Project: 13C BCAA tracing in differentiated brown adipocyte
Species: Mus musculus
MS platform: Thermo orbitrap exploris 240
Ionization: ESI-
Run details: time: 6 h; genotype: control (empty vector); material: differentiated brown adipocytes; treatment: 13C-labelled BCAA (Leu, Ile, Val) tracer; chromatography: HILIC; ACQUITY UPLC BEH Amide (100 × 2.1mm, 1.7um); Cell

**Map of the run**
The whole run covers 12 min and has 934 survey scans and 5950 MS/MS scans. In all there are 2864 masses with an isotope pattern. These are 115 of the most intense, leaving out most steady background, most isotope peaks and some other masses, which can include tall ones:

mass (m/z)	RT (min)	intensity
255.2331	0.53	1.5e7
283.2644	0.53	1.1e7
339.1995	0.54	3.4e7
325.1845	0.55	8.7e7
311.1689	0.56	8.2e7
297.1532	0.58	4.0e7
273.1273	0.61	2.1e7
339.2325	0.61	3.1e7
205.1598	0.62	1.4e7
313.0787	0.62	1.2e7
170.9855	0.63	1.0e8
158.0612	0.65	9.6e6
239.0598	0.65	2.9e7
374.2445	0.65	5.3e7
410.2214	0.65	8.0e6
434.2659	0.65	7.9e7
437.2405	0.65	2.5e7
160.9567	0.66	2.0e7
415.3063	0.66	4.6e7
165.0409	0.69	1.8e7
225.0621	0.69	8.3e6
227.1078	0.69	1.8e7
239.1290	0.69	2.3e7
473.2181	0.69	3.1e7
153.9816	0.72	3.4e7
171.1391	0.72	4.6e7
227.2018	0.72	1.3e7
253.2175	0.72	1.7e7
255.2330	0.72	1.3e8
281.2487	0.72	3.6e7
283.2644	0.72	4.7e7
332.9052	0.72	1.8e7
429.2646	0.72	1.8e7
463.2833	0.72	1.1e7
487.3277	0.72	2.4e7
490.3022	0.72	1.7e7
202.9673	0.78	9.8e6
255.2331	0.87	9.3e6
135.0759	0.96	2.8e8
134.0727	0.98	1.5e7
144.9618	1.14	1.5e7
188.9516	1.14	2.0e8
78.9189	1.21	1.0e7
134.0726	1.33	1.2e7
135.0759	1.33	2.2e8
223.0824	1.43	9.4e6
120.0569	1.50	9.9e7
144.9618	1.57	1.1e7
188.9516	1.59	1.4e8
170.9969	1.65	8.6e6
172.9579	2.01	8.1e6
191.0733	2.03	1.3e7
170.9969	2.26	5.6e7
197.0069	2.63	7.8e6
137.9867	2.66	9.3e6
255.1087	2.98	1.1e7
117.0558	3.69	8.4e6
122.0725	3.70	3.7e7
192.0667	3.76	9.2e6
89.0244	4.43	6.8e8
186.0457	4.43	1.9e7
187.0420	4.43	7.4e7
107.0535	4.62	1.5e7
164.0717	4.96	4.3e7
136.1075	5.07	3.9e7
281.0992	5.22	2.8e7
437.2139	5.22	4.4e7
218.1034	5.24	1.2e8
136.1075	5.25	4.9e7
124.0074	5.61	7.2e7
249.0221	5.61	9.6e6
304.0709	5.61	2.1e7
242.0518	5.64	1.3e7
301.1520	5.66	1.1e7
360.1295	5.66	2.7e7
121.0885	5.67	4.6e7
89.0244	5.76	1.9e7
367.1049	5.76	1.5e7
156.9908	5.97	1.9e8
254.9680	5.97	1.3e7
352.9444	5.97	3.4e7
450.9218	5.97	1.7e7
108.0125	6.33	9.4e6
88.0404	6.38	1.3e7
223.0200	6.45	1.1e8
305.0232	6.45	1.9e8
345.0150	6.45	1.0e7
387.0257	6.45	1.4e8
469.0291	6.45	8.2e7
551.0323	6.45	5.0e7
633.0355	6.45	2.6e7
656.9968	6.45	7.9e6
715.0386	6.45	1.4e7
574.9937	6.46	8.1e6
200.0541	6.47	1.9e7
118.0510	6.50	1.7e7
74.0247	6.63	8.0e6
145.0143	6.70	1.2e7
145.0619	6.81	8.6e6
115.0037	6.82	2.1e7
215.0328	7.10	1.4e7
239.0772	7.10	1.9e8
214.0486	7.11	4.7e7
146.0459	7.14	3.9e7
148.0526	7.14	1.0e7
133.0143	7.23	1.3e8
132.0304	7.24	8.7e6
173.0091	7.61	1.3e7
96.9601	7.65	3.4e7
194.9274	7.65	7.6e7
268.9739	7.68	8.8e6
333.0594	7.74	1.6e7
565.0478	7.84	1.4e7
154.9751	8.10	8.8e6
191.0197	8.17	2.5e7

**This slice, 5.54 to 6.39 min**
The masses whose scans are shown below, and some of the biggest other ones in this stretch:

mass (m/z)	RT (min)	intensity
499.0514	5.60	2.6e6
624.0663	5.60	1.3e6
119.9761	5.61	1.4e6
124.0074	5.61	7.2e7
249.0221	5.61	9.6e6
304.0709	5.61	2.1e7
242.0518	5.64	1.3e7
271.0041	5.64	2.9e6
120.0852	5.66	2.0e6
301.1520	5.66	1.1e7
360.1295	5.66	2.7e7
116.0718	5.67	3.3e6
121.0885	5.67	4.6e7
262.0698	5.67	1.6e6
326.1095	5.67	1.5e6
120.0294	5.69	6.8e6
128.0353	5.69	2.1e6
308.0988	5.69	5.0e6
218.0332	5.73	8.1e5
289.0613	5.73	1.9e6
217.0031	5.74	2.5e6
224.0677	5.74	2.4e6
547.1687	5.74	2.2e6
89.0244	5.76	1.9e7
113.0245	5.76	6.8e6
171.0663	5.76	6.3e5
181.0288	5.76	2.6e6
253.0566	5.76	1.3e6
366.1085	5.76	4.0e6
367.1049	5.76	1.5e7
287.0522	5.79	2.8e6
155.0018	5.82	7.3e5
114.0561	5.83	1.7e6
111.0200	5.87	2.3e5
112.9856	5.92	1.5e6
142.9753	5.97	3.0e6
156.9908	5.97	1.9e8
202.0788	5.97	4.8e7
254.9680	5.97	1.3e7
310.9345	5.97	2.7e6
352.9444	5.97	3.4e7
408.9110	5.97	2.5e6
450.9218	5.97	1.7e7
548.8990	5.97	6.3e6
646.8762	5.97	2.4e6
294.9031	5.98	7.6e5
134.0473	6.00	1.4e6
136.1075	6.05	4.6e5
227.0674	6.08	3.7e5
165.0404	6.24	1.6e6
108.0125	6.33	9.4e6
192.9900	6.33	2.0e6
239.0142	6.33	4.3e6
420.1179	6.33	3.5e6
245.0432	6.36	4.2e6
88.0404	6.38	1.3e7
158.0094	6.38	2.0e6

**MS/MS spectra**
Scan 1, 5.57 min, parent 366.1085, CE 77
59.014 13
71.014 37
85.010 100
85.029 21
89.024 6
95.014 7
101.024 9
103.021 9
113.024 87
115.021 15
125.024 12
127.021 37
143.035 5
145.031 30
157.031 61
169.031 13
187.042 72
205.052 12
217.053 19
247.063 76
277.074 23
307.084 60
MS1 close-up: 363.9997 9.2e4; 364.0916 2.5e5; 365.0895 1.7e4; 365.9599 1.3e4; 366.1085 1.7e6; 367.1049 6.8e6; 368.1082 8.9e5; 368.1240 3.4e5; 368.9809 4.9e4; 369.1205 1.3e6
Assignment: Low-mass fragments fit 125.024 C6H5O3-, 113.024 C5H5O3-, 101.024 C4H5O3-, 95.014 C5H3O2-, 89.024 C3H5O3-, 85.029 C4H5O2-, 71.014 C3H3O2-, 59.014 C2H3O2-. Commonly read as 113.024 (hexuronic acid or hexose fragment), though other structures fit.

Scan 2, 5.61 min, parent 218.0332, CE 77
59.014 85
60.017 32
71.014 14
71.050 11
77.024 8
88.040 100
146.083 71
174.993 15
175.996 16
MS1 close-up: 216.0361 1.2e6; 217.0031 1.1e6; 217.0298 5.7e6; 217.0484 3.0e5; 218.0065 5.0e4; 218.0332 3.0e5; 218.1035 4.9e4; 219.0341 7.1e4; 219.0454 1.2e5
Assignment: Low-mass fragments fit 88.040 C3H6NO2-, 77.024 C2H5O3-, 71.050 C4H7O-, 71.014 C3H3O2-, 59.014 C2H3O2-.

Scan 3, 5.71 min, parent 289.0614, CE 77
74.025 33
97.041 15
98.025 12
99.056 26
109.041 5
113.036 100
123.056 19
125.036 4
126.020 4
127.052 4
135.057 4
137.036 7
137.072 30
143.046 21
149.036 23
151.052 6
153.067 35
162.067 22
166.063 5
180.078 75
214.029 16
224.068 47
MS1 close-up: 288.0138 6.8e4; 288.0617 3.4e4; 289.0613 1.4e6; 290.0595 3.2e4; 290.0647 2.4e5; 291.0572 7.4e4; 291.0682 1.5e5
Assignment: Composition C9H13N4O5S-; not identified further. Likely class: Carboxylic acids and derivatives.
Peak formulas, by exact mass:
  224.068 C9H10N3O4- loss of H3NOS
  214.029 C7H8N3O3S- loss of C2H5NO2
  180.078 C8H10N3O2-
  166.063 C7H8N3O2-
  162.067 C8H8N3O-
  153.067 C7H9N2O2-
  151.052 C7H7N2O2-
  149.036 C7H5N2O2-
  143.046 C5H7N2O3-
  137.072 C7H9N2O-
  137.036 C6H5N2O2-
  135.057 C7H7N2O-
  127.052 C5H7N2O2-
  126.020 C5H4NO3-
  125.036 C5H5N2O2-
  123.056 C6H7N2O-
  113.036 C4H5N2O2-
  109.041 C5H5N2O-
  99.056 C4H7N2O-
  98.025 C4H4NO2-
  97.041 C4H5N2O-
  74.025 C2H4NO2-

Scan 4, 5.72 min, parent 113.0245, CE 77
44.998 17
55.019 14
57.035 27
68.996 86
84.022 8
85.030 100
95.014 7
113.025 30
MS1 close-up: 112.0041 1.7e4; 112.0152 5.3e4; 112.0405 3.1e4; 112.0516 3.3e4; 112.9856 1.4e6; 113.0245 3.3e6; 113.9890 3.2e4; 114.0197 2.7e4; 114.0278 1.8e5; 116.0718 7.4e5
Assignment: Likely formula C5H6O3 ([M-H]-, ion C5H5O3-).
Chance of each structure for C5H6O3 [M-H]-:
  37% CC1=C(O)C(=O)CO1
  12% 2-hydroxypent-2-enedial, O=CCC=C(O)C=O
  4% 2-hydroxy-5-methylfuran-3-one, CC1=CC(=O)C(O)O1
  47% other
Peak formulas, by exact mass:
  113.025 C5H5O3- (precursor)
  95.014 C5H3O2- loss of H2O
  85.030 C4H5O2- loss of CO
  57.035 C3H5O- loss of C2O2
  55.019 C3H3O- loss of C2H2O2
  44.998 CHO2- loss of C4H4O

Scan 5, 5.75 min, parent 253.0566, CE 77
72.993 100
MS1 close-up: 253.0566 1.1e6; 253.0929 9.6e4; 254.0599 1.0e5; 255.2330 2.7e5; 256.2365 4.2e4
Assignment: Composition C8H13O9-; not identified further.
Chance of each structure:
  10% [(2S,3S,4R)-2,3,4,5-tetrahydroxypentyl] 2-oxoacetate, O=CC(=O)OCC(O)C(O)C(O)CO as [M+HCOO]-
  5% O=C(O)C(O)OC1C(CO)OC(O)C(O)C1O as [M-H]-
  85% other
Peak formulas, by exact mass:
  72.993 C2HO3-

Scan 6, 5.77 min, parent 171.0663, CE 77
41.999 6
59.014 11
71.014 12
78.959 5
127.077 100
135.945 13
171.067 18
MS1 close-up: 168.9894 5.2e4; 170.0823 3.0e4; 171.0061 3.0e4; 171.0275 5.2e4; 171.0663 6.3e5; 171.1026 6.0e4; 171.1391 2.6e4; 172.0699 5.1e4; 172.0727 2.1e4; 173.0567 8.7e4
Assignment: Likely formula C8H12O4 ([M-H]-, ion C8H11O4-). A better scan would help confirm this.
Peak formulas, by exact mass:
  171.067 C8H11O4- (precursor)
  127.077 C7H11O2- loss of CO2
  71.014 C3H3O2-
  59.014 C2H3O2-

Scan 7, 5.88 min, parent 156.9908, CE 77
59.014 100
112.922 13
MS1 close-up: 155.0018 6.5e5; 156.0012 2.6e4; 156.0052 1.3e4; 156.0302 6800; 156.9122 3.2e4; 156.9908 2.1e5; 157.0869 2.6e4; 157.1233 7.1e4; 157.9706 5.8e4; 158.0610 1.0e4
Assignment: Mass differences fit H3PO4 to 59.014. Low-mass fragments fit 59.014 C2H3O2-.

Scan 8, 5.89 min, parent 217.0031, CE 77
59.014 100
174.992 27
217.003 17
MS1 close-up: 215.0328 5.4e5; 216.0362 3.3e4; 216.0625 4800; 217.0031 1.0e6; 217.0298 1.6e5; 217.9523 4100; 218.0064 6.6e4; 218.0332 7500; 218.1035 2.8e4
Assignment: Formula candidates: C4H11O6P2-, score 0.08. Mass differences fit C2H2O to 174.992. Low-mass fragments fit 59.014 C2H3O2-.

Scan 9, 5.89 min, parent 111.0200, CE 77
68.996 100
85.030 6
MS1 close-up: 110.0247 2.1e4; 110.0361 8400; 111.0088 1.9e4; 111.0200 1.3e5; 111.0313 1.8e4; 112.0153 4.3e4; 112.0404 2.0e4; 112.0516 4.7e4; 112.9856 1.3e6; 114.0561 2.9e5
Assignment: Likely formula C4H4N2O2 ([M-H]-, ion C4H3N2O2-). Much of the strong signal is not assigned to this ion.

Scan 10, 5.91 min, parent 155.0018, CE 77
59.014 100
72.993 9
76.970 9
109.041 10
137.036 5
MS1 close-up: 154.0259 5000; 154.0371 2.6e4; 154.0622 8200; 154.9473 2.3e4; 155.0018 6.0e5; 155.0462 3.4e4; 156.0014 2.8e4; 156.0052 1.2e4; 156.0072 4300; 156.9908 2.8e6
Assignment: Ion formula probably C3H7O5S-. A better scan would help confirm this.
Peak formulas, by exact mass:
  76.970 CHO2S- loss of C2H6O3
  72.993 C2HO3-
  59.014 C2H3O2- loss of CH4O3S

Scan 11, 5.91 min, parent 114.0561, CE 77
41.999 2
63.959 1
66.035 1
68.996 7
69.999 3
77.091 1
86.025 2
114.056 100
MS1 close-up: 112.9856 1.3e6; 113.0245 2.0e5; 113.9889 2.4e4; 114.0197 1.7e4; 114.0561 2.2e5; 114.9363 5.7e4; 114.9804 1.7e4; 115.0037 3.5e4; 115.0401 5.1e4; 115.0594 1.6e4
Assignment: Composition C5H8NO2-; not identified further.

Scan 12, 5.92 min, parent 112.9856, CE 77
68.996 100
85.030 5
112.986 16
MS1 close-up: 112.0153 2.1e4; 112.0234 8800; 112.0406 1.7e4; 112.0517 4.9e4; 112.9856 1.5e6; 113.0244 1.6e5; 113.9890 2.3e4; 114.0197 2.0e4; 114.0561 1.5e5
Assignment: Likely Trifluoroacetic acid, O=C(O)C(F)(F)F (C2HF3O2, [M-H]-).
Chance of each structure for C2HF3O2 [M-H]-:
  82% Trifluoroacetic acid, O=C(O)C(F)(F)F
  18% other
Peak formulas, by exact mass:
  112.986 C2F3O2- (precursor)
  68.996 CF3- loss of CO2

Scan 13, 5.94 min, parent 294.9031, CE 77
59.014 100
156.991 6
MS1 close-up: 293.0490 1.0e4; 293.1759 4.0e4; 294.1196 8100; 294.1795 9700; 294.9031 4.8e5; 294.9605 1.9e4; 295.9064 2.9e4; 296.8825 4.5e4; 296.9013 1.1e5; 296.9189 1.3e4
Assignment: Likely salt cluster ion: C4H6O8ClK2-.

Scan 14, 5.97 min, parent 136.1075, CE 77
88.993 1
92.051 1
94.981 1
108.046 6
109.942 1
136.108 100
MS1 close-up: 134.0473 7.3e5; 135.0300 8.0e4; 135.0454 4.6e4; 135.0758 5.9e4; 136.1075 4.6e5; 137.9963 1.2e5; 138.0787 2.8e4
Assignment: No annotation.

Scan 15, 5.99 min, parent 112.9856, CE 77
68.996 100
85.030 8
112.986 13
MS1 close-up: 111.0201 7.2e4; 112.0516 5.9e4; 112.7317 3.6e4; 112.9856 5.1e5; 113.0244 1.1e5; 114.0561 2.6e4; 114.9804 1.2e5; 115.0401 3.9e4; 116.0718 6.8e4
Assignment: Likely Trifluoroacetic acid, O=C(O)C(F)(F)F (C2HF3O2, [M-H]-). Likely class: Carboxylic acids and derivatives.
Chance of each structure for C2HF3O2 [M-H]-:
  82% Trifluoroacetic acid, O=C(O)C(F)(F)F
  18% other
Peak formulas, by exact mass:
  112.986 C2F3O2- (precursor)
  68.996 CF3- loss of CO2

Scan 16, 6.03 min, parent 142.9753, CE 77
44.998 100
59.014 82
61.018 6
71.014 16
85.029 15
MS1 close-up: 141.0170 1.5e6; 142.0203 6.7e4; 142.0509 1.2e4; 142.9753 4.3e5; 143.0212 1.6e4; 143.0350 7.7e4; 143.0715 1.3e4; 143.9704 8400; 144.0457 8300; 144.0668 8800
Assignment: Likely salt cluster ion: C3H4O4K-.

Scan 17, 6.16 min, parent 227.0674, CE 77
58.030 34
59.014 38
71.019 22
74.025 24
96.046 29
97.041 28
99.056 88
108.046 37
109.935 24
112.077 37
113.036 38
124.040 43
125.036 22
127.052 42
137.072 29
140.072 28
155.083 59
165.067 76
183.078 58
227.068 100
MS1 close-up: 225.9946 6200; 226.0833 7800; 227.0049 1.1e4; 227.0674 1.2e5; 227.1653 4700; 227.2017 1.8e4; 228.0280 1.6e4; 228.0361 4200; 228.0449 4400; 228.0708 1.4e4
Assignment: Likely formula C9H12N2O5 ([M-H]-, ion C9H11N2O5-). Likely class: Carboxylic acids and derivatives.
Peak formulas, by exact mass:
  227.068 C9H11N2O5- (precursor)
  183.078 C8H11N2O3- loss of CO2
  165.067 C8H9N2O2- loss of CH2O3
  155.083 C7H11N2O2- loss of C2O3
  140.072 C7H10NO2- loss of C2HNO3
  137.072 C7H9N2O- loss of C2H2O4
  127.052 C5H7N2O2-
  125.036 C5H5N2O2-
  124.040 C6H6NO2-
  113.036 C4H5N2O2-
  112.077 C6H10NO-
  108.046 C6H6NO-
  99.056 C4H7N2O-
  97.041 C4H5N2O-
  96.046 C5H6NO-
  74.025 C2H4NO2-
  59.014 C2H3O2-
  58.030 C2H4NO-

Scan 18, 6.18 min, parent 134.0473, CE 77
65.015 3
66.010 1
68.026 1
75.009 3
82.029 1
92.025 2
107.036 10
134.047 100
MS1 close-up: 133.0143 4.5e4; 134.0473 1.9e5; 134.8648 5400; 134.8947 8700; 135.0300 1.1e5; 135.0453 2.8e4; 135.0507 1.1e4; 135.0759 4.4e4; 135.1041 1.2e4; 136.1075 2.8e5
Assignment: Composition C5H4N5-; not identified further.
Peak formulas, by exact mass:
  134.047 C5H4N5- (precursor)
  107.036 C4H3N4- loss of HCN
  92.025 C4H2N3- loss of CH2N2
  65.015 C3HN2- loss of C2H3N3

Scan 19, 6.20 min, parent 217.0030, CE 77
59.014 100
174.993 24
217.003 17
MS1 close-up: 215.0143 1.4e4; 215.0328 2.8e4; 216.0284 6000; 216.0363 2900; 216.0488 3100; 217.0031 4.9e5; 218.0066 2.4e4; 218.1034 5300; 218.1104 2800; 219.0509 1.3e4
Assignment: Formula candidates: C4H11O6P2-, score 0.13. Mass differences fit C2H2O to 174.993. Low-mass fragments fit 59.014 C2H3O2-.

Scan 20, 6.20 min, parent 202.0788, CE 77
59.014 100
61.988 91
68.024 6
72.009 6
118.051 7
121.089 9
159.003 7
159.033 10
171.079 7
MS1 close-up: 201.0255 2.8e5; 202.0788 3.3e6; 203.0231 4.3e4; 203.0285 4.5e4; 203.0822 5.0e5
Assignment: Not annotated.

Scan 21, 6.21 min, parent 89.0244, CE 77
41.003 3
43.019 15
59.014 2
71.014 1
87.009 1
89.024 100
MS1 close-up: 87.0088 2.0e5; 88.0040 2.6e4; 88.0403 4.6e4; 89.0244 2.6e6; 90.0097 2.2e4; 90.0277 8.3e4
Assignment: Composition C3H5O3-; not identified further.
Peak formulas, by exact mass:
  89.024 C3H5O3- (precursor)
  71.014 C3H3O2- loss of H2O
  59.014 C2H3O2- loss of CH2O
  43.019 C2H3O- loss of CH2O2
  41.003 C2HO- loss of CH4O2

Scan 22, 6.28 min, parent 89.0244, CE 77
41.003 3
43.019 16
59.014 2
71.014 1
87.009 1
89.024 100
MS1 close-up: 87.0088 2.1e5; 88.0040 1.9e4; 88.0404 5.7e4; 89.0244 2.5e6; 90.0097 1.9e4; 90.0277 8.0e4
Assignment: Composition C3H5O3-; not identified further.
Peak formulas, by exact mass:
  89.024 C3H5O3- (precursor)
  71.014 C3H3O2- loss of H2O
  59.014 C2H3O2- loss of CH2O
  43.019 C2H3O- loss of CH2O2
  41.003 C2HO- loss of CH4O2

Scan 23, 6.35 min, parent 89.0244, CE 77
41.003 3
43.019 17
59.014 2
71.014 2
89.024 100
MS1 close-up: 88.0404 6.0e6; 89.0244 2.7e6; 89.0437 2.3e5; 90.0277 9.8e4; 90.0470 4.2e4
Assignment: Composition C3H5O3-; not identified further.
Peak formulas, by exact mass:
  89.024 C3H5O3- (precursor)
  71.014 C3H3O2- loss of H2O
  59.014 C2H3O2- loss of CH2O
  43.019 C2H3O- loss of CH2O2
  41.003 C2HO- loss of CH4O2

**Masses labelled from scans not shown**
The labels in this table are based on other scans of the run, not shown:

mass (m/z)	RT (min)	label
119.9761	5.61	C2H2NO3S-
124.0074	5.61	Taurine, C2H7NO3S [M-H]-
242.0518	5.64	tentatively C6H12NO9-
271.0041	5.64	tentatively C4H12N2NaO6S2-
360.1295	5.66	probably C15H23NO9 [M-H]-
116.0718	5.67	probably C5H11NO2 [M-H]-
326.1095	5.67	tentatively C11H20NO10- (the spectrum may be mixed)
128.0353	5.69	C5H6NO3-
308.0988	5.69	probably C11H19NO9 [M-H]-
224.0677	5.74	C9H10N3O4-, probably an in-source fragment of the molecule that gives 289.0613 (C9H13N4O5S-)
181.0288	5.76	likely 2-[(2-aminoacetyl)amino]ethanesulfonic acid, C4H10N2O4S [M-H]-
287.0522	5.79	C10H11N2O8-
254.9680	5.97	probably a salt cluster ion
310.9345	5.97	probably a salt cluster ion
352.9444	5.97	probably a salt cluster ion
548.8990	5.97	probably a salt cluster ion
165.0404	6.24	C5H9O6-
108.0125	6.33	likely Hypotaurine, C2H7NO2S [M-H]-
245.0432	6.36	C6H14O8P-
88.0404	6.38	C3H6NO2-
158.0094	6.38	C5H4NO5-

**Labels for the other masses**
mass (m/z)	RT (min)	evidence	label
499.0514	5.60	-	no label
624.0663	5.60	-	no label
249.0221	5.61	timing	probably [2M-H]- of the molecule that gives 124.0074 (Taurine)
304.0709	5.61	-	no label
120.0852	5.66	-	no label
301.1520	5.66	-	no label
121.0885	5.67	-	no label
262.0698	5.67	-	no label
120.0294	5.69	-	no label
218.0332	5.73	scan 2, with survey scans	probably an isotope peak of 215.0328
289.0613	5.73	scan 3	C9H13N4O5S-
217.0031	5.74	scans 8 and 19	no label
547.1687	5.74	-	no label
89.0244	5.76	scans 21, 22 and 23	C3H5O3-
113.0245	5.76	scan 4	probably C5H6O3 [M-H]-
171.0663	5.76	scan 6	probably C8H12O4 [M-H]-
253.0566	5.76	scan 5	C8H13O9-
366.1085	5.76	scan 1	no label
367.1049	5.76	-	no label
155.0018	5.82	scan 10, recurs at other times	tentatively C3H7O5S- (perhaps background, or a peak's tail)
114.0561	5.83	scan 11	probably C5H8NO2-
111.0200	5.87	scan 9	probably C4H4N2O2 [M-H]- (the spectrum may be mixed)
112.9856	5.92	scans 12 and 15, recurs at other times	likely Trifluoroacetic acid, C2HF3O2 [M-H]-, usually a lab contaminant (perhaps background, or a peak's tail)
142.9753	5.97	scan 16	probably a salt cluster ion
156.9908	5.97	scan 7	no label
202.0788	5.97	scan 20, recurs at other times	no label (perhaps background, or a peak's tail)
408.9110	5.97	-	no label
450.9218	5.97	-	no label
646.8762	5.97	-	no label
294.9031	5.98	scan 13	probably a salt cluster ion
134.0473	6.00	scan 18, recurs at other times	C5H4N5- (perhaps background, or a peak's tail)
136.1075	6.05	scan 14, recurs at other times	no label (perhaps background, or a peak's tail)
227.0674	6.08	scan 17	probably C9H12N2O5 [M-H]-
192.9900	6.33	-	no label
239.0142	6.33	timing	probably [2M+Na-2H]- of the molecule that gives 108.0125 (likely Hypotaurine)
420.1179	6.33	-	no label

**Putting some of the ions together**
- At 5.61 min, 2 masses probably come from one molecule, Taurine (C2H7NO3S): 124.0074 [M-H]- and 249.0221 [2M-H]-.
- At 6.33 min, 2 masses probably come from one molecule, likely Hypotaurine (C2H7NO2S): 108.0125 [M-H]- and 239.0142 [2M+Na-2H]-.